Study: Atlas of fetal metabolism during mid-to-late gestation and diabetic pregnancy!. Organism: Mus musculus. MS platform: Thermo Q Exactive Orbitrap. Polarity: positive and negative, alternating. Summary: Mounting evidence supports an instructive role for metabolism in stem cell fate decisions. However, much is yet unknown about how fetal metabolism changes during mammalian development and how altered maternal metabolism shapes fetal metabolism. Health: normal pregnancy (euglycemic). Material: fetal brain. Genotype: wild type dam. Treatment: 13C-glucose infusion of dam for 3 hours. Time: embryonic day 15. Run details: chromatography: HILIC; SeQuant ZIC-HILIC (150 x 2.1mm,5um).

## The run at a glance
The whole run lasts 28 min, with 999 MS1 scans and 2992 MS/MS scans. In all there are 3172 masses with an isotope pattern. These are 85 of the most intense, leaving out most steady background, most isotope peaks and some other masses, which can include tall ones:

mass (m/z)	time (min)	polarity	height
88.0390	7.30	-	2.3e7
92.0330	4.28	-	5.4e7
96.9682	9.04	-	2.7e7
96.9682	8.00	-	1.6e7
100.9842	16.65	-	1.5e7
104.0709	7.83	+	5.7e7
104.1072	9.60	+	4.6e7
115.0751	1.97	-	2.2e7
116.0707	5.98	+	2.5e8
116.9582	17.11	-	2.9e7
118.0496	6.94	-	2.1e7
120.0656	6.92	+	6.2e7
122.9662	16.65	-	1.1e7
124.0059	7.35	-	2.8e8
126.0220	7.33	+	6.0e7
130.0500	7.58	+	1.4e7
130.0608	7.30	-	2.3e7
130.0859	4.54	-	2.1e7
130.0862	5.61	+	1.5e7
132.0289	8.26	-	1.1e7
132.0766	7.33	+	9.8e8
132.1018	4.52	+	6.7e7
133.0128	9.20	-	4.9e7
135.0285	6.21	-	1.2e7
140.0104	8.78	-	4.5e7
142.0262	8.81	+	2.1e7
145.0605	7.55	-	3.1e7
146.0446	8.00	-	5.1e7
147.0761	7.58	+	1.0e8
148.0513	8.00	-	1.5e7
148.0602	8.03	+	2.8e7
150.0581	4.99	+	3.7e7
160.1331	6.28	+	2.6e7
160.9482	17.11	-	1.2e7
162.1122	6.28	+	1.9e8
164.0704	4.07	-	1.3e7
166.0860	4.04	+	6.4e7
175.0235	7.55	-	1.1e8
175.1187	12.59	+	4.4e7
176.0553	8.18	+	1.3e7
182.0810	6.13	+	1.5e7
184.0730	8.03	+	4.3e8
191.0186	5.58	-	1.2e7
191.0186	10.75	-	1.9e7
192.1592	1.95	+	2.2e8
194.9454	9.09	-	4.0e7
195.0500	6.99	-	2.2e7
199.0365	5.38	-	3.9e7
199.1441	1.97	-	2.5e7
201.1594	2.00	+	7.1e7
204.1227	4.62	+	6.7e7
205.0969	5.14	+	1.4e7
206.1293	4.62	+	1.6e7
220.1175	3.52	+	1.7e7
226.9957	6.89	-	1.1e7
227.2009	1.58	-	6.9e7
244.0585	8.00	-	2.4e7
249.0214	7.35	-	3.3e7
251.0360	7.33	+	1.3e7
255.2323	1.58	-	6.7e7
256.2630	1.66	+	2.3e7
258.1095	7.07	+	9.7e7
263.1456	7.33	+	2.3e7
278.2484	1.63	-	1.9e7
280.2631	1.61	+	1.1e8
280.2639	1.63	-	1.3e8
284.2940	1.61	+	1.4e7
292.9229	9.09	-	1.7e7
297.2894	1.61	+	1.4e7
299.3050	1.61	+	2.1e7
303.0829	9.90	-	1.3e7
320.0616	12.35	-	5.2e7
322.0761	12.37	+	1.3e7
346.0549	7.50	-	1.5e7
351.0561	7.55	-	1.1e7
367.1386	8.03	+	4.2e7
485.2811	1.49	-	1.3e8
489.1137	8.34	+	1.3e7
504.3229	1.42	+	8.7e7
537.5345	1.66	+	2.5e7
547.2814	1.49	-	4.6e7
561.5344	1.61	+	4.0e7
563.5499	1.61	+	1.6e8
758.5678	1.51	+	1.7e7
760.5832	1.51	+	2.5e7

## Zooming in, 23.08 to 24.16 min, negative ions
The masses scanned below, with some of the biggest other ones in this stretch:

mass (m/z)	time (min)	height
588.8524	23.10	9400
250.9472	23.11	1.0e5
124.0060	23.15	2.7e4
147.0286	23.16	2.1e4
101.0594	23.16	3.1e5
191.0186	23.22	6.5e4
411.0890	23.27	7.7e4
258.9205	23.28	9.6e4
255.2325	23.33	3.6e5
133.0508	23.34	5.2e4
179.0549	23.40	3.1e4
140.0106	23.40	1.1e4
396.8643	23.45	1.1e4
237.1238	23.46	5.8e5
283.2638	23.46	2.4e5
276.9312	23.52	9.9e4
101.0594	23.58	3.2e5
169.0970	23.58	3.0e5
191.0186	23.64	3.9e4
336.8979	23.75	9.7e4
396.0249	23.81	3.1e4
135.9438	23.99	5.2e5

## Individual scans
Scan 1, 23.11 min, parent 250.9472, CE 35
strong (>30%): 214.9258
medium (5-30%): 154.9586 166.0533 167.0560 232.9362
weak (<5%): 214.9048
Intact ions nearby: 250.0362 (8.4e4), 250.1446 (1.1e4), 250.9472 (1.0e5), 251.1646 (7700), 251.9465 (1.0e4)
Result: Reads as inorganic or metal-containing ion. Confidence 0.80.

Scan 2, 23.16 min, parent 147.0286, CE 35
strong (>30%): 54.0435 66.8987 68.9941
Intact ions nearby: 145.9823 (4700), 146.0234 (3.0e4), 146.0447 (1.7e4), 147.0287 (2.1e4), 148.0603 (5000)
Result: Best ion formula, uncertain: C5H7O5-. This scan alone may not settle the call. Some main peaks are unassigned, so the spectrum may be mixed.

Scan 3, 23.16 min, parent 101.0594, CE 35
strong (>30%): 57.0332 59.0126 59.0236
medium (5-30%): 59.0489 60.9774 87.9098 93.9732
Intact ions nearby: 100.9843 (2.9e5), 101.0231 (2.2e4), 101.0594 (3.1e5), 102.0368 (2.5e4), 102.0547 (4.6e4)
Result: Neutral losses: C3H6 to 59.0126. No formula scored well. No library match. The spectrum may be mixed.

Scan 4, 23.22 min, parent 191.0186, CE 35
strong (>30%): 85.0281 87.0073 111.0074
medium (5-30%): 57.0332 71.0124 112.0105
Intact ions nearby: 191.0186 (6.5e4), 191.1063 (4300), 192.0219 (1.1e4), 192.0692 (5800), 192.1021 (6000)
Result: Ion formula C6H7O7-; adduct and structure open. This scan alone may not settle the call.

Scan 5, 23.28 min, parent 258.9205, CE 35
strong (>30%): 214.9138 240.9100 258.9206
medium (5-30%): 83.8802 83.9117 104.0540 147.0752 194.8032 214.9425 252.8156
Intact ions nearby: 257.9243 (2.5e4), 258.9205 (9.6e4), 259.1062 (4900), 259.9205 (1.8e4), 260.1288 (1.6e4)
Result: Reads as inorganic or metal-containing ion. Confidence 0.65.

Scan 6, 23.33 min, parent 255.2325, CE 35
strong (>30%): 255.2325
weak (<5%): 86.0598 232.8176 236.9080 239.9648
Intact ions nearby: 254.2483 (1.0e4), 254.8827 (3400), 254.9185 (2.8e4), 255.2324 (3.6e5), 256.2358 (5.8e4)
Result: Ion formula C16H31O2-; adduct and structure open.

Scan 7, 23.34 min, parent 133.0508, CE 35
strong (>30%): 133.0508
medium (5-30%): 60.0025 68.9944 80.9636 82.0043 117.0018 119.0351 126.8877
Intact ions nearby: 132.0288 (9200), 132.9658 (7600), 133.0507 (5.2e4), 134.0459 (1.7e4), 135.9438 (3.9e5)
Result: Best ion formula, uncertain: C5H9O4-.

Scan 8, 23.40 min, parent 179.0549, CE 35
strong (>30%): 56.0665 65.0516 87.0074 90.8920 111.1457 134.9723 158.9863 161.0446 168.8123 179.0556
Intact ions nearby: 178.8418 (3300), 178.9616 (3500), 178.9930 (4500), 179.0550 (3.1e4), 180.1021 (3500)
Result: Best ion formula, uncertain: C6H11O6-. This scan alone may not settle the call. Some main peaks are unassigned, so the spectrum may be mixed.

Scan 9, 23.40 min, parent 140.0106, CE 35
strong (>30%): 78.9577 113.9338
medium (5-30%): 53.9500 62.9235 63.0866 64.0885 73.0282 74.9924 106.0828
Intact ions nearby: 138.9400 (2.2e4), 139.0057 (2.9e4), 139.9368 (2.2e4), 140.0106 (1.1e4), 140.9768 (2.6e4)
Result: Reads as inorganic or metal-containing ion. Confidence 0.80. The spectrum may be mixed.

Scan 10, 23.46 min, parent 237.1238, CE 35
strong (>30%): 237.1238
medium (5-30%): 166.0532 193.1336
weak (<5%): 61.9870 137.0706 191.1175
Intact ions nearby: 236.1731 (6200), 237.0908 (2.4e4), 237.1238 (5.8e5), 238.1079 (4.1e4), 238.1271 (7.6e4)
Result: Best ion formula, uncertain: C12H17N2O3-. This scan alone may not settle the call.

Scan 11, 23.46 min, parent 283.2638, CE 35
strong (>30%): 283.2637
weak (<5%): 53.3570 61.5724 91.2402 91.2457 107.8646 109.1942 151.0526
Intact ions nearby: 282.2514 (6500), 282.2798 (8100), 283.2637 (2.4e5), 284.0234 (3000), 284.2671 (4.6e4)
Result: Ion formula C18H35O2-; adduct and structure open. This scan alone may not settle the call.

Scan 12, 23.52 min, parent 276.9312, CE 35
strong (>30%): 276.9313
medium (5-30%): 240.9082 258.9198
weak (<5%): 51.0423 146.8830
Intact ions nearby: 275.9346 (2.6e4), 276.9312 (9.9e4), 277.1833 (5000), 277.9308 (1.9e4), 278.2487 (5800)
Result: Reads as inorganic or metal-containing ion. Confidence 0.65.

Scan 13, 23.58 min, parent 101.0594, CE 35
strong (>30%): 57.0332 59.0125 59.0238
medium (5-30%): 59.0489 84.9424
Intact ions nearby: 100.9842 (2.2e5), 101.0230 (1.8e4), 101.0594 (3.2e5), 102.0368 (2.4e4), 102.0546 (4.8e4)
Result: Neutral losses: C2H2O to 59.0489, C3H6 to 59.0125. No formula scored well. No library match.

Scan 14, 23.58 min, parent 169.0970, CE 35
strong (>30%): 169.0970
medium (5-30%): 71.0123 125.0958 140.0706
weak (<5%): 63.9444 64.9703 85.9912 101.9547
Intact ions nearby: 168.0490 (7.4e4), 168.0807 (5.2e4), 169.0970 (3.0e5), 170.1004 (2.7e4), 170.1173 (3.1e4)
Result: Ion formula C8H13N2O2-; adduct and structure open. This scan alone may not settle the call.

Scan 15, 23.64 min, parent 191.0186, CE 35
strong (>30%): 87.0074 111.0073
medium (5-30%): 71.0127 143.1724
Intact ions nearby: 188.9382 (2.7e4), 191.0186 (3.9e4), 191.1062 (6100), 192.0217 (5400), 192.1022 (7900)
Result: [M-H]- of C6H8O7; best candidate, uncertain: Citric acid, O=C(O)CC(O)(CC(=O)O)C(=O)O.

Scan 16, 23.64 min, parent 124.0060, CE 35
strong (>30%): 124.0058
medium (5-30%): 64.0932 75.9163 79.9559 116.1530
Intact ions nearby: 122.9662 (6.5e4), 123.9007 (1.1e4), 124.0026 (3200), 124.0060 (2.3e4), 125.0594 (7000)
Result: Reads as inorganic or metal-containing ion. This scan alone may not settle the call. Confidence 0.77.

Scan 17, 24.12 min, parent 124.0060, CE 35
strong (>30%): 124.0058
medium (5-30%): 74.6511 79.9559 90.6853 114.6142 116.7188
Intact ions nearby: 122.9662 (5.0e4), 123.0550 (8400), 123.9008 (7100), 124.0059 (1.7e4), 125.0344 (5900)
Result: Reads as inorganic or metal-containing ion. This scan alone may not settle the call. Confidence 0.70.

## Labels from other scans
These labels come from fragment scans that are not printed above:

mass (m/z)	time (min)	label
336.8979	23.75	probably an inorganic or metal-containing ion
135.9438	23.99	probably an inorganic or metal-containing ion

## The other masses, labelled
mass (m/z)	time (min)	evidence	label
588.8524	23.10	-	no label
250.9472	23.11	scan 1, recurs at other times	probably an inorganic or metal-containing ion (perhaps background, or a peak's tail)
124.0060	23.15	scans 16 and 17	probably an inorganic or metal-containing ion
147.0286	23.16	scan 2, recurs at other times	tentatively C5H7O5- (the spectrum may be mixed) (perhaps background, or a peak's tail)
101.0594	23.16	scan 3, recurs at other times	no label (perhaps background, or a peak's tail)
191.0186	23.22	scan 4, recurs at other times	probably C6H7O7- (perhaps background, or a peak's tail)
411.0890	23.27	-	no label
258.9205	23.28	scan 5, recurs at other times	probably an inorganic or metal-containing ion (perhaps background, or a peak's tail)
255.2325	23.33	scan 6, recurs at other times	probably C16H31O2- (perhaps background, or a peak's tail)
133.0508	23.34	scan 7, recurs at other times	tentatively C5H9O4- (perhaps background, or a peak's tail)
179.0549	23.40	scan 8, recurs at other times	tentatively C6H11O6- (the spectrum may be mixed) (perhaps background, or a peak's tail)
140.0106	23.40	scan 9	probably an inorganic or metal-containing ion
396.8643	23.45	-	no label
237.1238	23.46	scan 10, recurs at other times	tentatively C12H17N2O3- (perhaps background, or a peak's tail)
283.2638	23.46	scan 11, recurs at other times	probably C18H35O2- (perhaps background, or a peak's tail)
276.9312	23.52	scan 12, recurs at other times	probably an inorganic or metal-containing ion (perhaps background, or a peak's tail)
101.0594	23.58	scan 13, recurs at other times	no label (perhaps background, or a peak's tail)
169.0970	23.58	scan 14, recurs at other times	probably C8H13N2O2- (perhaps background, or a peak's tail)
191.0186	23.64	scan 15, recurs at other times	tentatively Citric acid, C6H8O7 [M-H]- (perhaps background, or a peak's tail)
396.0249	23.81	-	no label